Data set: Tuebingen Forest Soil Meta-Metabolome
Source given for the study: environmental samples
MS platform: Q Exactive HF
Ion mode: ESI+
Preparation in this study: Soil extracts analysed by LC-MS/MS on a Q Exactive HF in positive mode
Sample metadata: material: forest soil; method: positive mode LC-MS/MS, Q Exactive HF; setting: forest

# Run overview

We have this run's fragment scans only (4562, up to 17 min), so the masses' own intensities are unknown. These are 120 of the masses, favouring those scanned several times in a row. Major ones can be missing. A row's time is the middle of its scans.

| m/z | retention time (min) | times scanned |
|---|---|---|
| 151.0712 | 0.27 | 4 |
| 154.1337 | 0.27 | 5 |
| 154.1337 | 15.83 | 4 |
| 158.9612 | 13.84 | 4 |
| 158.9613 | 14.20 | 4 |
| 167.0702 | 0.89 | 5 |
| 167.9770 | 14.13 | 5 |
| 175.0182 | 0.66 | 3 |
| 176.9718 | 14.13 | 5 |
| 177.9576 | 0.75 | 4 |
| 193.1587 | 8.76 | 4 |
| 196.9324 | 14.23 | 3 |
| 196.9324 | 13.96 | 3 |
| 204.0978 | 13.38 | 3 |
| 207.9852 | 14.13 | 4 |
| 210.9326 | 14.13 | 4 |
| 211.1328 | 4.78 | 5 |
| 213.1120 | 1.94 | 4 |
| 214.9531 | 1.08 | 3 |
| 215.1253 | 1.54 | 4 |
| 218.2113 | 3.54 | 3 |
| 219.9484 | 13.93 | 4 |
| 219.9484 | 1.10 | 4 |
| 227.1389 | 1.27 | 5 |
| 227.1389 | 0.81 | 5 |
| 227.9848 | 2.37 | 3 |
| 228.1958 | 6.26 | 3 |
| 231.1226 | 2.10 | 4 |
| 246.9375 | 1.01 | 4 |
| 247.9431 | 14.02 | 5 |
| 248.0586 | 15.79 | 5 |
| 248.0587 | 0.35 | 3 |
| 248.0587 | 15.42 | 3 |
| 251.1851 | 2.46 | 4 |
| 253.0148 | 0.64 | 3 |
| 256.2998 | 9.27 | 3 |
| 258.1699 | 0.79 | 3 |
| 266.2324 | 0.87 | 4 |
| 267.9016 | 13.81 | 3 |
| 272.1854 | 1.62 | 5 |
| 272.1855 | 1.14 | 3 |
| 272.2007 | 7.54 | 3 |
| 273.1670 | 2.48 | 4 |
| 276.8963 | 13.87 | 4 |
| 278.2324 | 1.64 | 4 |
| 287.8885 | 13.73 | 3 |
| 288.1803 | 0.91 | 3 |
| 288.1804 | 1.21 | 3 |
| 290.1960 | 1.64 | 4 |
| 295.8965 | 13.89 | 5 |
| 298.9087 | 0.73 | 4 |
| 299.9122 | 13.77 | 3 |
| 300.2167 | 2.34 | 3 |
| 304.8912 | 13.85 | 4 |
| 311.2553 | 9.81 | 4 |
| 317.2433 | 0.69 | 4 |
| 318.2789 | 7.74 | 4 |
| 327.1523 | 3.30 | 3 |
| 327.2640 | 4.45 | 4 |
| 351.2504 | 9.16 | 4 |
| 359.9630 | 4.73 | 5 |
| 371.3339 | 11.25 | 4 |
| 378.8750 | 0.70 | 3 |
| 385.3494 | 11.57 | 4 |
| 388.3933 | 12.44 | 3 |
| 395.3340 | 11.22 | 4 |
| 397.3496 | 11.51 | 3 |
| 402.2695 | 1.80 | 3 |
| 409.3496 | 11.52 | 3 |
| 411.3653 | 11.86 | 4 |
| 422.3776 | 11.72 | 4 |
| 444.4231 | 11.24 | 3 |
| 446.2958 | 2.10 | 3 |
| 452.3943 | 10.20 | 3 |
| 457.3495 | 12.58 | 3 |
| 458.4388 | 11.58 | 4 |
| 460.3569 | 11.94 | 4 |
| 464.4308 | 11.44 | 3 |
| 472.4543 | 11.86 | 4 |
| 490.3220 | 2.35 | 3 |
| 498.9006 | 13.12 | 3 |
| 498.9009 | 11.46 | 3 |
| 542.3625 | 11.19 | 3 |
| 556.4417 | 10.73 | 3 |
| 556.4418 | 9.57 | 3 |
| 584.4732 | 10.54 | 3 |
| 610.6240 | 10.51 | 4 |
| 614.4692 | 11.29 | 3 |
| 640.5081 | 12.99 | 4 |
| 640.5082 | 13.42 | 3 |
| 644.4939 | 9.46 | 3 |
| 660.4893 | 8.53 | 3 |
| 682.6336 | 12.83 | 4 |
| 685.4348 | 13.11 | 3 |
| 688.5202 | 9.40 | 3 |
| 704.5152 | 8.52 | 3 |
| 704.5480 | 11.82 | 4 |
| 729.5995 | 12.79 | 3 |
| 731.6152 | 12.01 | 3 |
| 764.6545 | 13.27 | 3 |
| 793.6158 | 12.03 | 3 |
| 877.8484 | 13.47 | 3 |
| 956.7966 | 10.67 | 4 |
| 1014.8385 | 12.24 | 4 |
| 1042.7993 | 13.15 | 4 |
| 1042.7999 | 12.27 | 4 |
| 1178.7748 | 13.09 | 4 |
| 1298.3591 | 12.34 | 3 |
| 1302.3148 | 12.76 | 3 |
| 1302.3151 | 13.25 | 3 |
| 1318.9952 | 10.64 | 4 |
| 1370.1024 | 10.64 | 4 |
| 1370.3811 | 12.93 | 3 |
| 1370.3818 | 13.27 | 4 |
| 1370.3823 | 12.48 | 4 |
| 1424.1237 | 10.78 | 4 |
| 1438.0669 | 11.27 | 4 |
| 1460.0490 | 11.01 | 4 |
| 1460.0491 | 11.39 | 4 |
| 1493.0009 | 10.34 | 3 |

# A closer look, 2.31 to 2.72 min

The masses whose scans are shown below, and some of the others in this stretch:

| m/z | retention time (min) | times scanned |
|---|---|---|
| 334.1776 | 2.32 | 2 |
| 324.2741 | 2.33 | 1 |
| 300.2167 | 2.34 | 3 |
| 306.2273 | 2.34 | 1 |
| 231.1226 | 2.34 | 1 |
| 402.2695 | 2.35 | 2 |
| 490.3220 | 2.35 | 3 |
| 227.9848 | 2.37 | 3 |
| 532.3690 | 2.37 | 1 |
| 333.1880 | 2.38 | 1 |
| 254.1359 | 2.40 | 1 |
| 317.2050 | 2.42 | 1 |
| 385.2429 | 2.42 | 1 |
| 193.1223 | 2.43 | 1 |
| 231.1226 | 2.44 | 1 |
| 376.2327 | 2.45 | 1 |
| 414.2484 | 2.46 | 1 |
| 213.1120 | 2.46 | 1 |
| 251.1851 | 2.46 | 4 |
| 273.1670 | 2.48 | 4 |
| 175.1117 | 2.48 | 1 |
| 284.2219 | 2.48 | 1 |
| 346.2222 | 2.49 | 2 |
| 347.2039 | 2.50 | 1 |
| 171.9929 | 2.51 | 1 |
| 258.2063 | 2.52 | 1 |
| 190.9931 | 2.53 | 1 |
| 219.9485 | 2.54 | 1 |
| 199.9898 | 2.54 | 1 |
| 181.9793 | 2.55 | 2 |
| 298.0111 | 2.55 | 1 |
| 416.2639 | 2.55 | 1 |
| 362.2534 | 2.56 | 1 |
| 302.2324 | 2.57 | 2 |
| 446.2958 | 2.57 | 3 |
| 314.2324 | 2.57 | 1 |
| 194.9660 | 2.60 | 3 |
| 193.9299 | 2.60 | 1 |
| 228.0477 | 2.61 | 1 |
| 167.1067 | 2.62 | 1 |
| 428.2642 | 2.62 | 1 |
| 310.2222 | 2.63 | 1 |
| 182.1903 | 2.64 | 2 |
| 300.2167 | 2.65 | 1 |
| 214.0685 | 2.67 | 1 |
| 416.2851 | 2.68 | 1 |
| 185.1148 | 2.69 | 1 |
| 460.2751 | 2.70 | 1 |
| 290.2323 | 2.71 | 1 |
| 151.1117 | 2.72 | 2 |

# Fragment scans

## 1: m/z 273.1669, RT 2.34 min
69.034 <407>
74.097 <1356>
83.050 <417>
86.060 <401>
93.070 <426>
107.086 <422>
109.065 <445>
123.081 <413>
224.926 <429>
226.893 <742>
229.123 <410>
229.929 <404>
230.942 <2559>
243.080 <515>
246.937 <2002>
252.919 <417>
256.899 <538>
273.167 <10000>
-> Composition C12H26NaO5+; not identified further. This ion alone may not settle the call.

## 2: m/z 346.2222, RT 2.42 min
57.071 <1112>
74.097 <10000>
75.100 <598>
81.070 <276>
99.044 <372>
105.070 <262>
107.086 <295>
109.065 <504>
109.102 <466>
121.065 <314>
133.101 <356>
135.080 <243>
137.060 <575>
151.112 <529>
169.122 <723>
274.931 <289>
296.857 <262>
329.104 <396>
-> Composition C17H32NO6+; not identified further.
Assigned peaks: 57.071 C4H9+ | 109.065 C7H9O+ | 109.102 C8H13+ | 137.060 C8H9O2+ | 151.112 C10H15O+ | 169.122 C10H17O2+

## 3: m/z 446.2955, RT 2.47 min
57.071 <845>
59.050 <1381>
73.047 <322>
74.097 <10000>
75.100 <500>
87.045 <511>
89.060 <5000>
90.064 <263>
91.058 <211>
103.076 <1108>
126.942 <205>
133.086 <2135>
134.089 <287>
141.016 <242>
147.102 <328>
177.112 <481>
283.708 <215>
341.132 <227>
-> Composition C19H44NO10+; not identified further.
Assigned peaks: 57.071 C4H9+ | 59.050 C3H7O+ | 87.045 C4H7O2+ | 89.060 C4H9O2+ | 103.076 C5H11O2+ | 133.086 C6H13O3+ | 177.112 C8H17O4+

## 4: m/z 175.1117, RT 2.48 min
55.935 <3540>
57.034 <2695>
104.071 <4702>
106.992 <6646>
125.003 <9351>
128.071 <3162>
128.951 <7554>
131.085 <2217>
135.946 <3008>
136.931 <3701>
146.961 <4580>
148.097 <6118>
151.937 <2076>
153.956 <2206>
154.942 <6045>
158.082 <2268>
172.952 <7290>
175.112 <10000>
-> Composition C12H15O+; not identified further. This ion alone may not settle the call. Some main peaks are unassigned, so the spectrum may be mixed.

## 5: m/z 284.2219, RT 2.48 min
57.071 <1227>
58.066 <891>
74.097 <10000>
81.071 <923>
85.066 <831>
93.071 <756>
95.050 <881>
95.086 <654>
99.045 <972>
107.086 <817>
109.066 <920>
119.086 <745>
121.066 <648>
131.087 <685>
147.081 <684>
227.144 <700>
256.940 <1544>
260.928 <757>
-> Likely formula C16H29NO3 ([M+H]+, ion C16H30NO3+).
Assigned peaks: 57.071 C4H9+ | 58.066 C3H8N+ | 74.097 C4H12N+ | 81.071 C6H9+ | 85.066 C5H9O+ | 93.071 C7H9+ | 95.050 C6H7O+ | 95.086 C7H11+ | 99.045 C5H7O2+ | 107.086 C8H11+ | 109.066 C7H9O+ | 119.086 C9H11+ | 121.066 C8H9O+ | 131.087 C10H11+ | 147.081 C10H11O+

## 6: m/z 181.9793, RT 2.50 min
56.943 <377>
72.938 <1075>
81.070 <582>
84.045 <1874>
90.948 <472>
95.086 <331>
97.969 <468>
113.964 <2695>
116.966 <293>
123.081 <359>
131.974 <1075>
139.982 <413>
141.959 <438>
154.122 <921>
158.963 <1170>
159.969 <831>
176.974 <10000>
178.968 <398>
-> Reads as inorganic or metal-containing ion.

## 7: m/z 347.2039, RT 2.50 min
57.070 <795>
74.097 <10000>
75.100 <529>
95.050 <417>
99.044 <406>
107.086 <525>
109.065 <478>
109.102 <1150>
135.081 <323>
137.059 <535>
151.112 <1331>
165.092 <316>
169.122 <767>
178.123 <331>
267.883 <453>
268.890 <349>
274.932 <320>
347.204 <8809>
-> By mass alone: 151.112 C10H15O+, 109.102 C8H13+, 107.086 C8H11+, 74.097 C4H12N+, 57.070 C4H9+.

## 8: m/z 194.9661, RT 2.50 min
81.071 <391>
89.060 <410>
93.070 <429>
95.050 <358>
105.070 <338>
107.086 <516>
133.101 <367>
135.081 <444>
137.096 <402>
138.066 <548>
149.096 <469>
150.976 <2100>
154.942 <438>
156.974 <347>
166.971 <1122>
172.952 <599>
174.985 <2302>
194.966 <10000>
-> Mass differences fit CO to 166.971, CO2 to 150.976.

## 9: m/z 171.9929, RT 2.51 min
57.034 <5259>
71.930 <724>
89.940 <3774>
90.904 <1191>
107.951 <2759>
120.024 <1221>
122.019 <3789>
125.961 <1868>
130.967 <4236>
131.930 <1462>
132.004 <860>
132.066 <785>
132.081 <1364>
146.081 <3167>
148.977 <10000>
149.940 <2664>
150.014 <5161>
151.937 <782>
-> Probably not a sample metabolite as such: iron adduct ion, FeC4H8N2O2+. This scan alone may not settle the call.

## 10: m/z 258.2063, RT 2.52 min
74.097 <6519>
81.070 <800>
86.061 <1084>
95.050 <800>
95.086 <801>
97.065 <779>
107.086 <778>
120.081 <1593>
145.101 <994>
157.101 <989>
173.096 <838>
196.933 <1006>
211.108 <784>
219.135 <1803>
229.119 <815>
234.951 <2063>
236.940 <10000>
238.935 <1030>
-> Composition C14H28NO3+; not identified further. This scan alone may not settle the call. Some main peaks are unassigned, so the spectrum may be mixed.

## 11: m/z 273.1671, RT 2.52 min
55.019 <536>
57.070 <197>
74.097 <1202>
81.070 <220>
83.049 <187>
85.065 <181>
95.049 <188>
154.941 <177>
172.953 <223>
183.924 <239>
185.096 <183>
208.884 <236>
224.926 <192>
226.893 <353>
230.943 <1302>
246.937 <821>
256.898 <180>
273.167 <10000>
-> Composition C12H26NaO5+; not identified further. This ion alone may not settle the call.

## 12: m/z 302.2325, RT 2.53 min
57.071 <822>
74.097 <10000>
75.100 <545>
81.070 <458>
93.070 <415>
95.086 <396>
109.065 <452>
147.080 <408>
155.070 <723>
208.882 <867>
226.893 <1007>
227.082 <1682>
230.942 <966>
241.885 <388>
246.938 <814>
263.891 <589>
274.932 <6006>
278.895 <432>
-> Tentative composition C16H32NO4+.
Assigned peaks: 57.071 C4H9+ | 81.070 C6H9+ | 93.070 C7H9+ | 109.065 C7H9O+ | 147.080 C10H11O+

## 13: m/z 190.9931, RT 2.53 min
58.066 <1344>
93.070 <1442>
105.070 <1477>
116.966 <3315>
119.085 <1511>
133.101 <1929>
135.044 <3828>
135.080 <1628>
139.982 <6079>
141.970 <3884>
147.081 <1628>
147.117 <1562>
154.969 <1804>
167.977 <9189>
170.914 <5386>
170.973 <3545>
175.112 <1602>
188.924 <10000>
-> Reads as inorganic or metal-containing ion. This scan alone may not settle the call.

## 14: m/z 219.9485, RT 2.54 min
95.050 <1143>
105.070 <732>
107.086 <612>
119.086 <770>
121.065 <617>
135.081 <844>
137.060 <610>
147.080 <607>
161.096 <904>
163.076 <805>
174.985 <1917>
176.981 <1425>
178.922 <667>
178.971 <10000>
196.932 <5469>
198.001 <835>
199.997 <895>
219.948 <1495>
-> Unassigned.

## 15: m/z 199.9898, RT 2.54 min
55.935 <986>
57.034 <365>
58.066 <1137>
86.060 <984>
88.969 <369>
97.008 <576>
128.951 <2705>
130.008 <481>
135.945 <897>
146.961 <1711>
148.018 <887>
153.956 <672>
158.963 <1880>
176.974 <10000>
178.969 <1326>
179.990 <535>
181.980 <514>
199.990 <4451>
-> Reads as inorganic or metal-containing ion.

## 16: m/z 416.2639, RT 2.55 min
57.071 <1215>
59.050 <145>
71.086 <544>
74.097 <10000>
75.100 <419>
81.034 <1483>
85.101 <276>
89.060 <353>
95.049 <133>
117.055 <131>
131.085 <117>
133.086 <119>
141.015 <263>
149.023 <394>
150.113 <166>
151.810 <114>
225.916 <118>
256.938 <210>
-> Formula candidates: C21H38NO7+ 0.66. If C21H38NO7+: fragment formulas: 81.034 C5H5O+, 71.086 C5H11+, 57.071 C4H9+.

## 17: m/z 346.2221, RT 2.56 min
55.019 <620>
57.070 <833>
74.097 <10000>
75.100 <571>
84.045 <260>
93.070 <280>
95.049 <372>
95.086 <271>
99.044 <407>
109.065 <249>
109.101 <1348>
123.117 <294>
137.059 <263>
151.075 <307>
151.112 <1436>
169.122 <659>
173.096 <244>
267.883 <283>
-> Composition C17H32NO6+; not identified further.
Assigned peaks: 55.019 C3H3O+ | 57.070 C4H9+ | 99.044 C5H7O2+ | 109.101 C8H13+ | 151.112 C10H15O+ | 169.122 C10H17O2+

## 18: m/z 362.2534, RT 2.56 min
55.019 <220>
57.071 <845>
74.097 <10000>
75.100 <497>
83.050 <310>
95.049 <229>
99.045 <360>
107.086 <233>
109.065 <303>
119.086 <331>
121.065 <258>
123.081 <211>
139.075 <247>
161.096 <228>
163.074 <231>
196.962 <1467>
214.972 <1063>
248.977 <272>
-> Tentative composition C18H36NO6+.
Assigned peaks: 57.071 C4H9+ | 74.097 C4H12N+

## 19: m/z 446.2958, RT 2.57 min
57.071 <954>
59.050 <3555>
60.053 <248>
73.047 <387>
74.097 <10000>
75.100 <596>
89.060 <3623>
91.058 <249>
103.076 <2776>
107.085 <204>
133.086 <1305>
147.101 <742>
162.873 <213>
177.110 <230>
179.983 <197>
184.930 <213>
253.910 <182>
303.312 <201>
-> Composition C19H44NO10+; not identified further.
Assigned peaks: 57.071 C4H9+ | 59.050 C3H7O+ | 89.060 C4H9O2+ | 103.076 C5H11O2+ | 133.086 C6H13O3+ | 147.101 C7H15O3+

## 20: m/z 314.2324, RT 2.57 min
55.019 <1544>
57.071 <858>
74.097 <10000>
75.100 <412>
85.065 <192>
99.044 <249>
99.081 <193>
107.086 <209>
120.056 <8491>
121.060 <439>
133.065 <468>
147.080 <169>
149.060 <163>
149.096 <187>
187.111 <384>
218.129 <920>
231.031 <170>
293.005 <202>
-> Tentative composition C17H32NO4+.
Assigned peaks: 55.019 C3H3O+ | 57.071 C4H9+ | 133.065 C9H9O+

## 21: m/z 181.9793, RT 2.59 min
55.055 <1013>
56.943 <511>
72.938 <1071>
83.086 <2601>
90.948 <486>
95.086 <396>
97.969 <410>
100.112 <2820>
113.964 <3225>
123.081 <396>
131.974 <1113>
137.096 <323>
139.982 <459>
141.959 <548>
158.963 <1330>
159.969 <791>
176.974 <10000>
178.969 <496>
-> Reads as inorganic or metal-containing ion.

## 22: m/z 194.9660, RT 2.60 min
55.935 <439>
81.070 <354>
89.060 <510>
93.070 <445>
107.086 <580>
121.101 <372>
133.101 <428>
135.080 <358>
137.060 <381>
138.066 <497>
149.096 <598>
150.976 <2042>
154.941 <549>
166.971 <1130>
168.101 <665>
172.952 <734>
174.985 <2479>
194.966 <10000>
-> Mass differences fit CO to 166.971, CO2 to 150.976.

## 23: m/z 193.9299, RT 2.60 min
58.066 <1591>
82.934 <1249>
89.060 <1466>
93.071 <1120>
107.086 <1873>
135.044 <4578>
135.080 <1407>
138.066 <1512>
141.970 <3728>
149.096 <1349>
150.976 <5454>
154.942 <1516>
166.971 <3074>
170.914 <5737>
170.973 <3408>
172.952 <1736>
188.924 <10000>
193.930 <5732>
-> Reads as inorganic or metal-containing ion.

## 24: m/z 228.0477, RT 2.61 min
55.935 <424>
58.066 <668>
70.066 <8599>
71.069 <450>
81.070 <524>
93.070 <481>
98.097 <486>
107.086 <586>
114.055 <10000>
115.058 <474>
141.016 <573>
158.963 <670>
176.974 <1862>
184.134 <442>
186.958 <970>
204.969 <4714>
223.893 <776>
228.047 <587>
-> By mass alone: 114.055 C5H8NO2+, 70.066 C4H8N+, 58.066 C3H8N+. Commonly read as 70.066 (proline immonium), though other structures fit.

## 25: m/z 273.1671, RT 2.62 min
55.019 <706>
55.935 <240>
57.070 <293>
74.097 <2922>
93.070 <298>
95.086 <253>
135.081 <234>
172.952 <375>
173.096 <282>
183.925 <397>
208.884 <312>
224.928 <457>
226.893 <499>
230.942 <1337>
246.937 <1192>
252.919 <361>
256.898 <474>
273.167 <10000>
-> Composition C12H26NaO5+; not identified further. This ion alone may not settle the call.

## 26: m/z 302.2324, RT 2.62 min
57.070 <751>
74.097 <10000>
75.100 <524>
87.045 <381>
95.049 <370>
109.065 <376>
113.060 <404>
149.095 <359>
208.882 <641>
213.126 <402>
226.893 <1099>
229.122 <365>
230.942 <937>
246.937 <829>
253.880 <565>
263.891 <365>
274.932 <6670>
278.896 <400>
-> Tentative composition C16H32NO4+.
Assigned peaks: 57.070 C4H9+ | 113.060 C6H9O2+

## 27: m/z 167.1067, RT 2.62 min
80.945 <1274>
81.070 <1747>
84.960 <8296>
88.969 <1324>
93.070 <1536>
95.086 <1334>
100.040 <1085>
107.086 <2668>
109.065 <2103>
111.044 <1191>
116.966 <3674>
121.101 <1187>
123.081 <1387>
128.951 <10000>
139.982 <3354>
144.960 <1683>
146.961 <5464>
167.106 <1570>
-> Likely formula C10H14O2 ([M+H]+, ion C10H15O2+). Some main peaks are unassigned, so the spectrum may be mixed.

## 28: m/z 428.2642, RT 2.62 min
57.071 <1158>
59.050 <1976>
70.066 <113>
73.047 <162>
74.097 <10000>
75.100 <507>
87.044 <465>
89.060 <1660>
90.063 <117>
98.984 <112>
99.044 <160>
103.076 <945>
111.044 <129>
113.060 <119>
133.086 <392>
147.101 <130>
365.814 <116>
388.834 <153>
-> Tentative composition C22H38NO7+.
Assigned peaks: 57.071 C4H9+ | 59.050 C3H7O+ | 74.097 C4H12N+ | 87.044 C4H7O2+ | 89.060 C4H9O2+ | 103.076 C5H11O2+

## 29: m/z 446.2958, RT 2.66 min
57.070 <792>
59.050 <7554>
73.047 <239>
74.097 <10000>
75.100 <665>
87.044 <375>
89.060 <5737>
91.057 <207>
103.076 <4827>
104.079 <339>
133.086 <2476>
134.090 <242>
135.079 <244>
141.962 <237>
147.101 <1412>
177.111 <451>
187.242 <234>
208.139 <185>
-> Composition C19H44NO10+; not identified further. Likely class: Organooxygen compounds.
Assigned peaks: 57.070 C4H9+ | 59.050 C3H7O+ | 89.060 C4H9O2+ | 103.076 C5H11O2+ | 133.086 C6H13O3+ | 147.101 C7H15O3+

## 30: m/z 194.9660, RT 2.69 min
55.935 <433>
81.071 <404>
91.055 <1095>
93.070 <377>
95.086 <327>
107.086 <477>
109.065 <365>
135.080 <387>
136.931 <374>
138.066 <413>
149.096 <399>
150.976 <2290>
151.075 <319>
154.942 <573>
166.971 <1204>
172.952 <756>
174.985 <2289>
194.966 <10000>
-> Mass differences fit CO to 166.971, CO2 to 150.976.

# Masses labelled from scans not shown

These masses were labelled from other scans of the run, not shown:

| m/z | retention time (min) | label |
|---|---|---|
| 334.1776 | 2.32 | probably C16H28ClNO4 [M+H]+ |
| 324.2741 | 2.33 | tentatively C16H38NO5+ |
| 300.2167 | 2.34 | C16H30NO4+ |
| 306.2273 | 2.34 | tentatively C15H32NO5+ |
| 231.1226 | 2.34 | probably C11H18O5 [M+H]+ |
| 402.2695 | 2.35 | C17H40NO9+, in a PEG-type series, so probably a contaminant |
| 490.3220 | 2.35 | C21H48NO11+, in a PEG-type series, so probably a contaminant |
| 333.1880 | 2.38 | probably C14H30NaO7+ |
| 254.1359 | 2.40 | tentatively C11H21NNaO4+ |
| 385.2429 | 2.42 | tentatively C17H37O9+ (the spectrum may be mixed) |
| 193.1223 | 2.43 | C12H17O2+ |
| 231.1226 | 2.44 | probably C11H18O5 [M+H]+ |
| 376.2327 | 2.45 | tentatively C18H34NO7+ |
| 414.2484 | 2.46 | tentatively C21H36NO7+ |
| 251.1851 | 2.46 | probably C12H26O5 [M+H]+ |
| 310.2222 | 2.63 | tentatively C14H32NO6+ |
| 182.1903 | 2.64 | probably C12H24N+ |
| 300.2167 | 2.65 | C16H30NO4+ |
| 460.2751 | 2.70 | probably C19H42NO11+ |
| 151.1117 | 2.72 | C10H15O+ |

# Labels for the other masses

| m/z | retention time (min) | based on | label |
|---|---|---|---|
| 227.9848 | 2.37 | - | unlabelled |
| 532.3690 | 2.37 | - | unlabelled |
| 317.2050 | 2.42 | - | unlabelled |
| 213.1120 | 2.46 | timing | probably [M+H-H2O]+ of the molecule that gives 231.1226 (C11H18O5) |
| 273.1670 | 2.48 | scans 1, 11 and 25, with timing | probably [M+Na]+ of the molecule that gives 251.1851 (C12H26O5) |
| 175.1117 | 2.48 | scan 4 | probably C12H15O+ (the spectrum may be mixed) |
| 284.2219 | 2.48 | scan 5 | probably C16H29NO3 [M+H]+ |
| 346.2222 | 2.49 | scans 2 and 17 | C17H32NO6+ |
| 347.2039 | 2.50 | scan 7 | unlabelled |
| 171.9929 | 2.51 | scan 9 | probably an iron adduct ion |
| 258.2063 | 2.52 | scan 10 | probably C14H28NO3+ (the spectrum may be mixed) |
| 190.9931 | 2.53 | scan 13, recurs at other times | probably an inorganic or metal-containing ion (perhaps background, or a peak's tail) |
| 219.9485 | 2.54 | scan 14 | unlabelled |
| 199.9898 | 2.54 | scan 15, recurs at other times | probably an inorganic or metal-containing ion (perhaps background, or a peak's tail) |
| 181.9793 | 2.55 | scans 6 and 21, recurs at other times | probably an inorganic or metal-containing ion (perhaps background, or a peak's tail) |
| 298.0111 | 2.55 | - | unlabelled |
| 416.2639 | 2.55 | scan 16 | unlabelled |
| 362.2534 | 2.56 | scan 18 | tentatively C18H36NO6+ |
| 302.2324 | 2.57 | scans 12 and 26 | tentatively C16H32NO4+ |
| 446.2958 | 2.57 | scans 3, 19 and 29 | C19H44NO10+, in a PEG-type series, so probably a contaminant |
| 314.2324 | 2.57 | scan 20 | tentatively C17H32NO4+ |
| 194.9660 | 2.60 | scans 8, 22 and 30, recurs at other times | unlabelled (perhaps background, or a peak's tail) |
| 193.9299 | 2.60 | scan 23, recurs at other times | probably an inorganic or metal-containing ion (perhaps background, or a peak's tail) |
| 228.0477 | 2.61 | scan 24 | unlabelled |
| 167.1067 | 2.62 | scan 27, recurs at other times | probably C10H14O2 [M+H]+ (the spectrum may be mixed) (perhaps background, or a peak's tail) |
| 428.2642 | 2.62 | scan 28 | tentatively C22H38NO7+ |
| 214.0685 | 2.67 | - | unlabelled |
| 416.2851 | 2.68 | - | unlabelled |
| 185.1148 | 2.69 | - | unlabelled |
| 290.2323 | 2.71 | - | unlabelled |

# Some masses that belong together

- At 2.44 min, 2 masses probably come from one molecule, C11H18O5: 231.1226 [M+H]+ and 213.1120 [M+H-H2O]+.
- At 2.46 min, 2 masses probably come from one molecule, C12H26O5: 251.1851 [M+H]+ and 273.1670 [M+Na]+.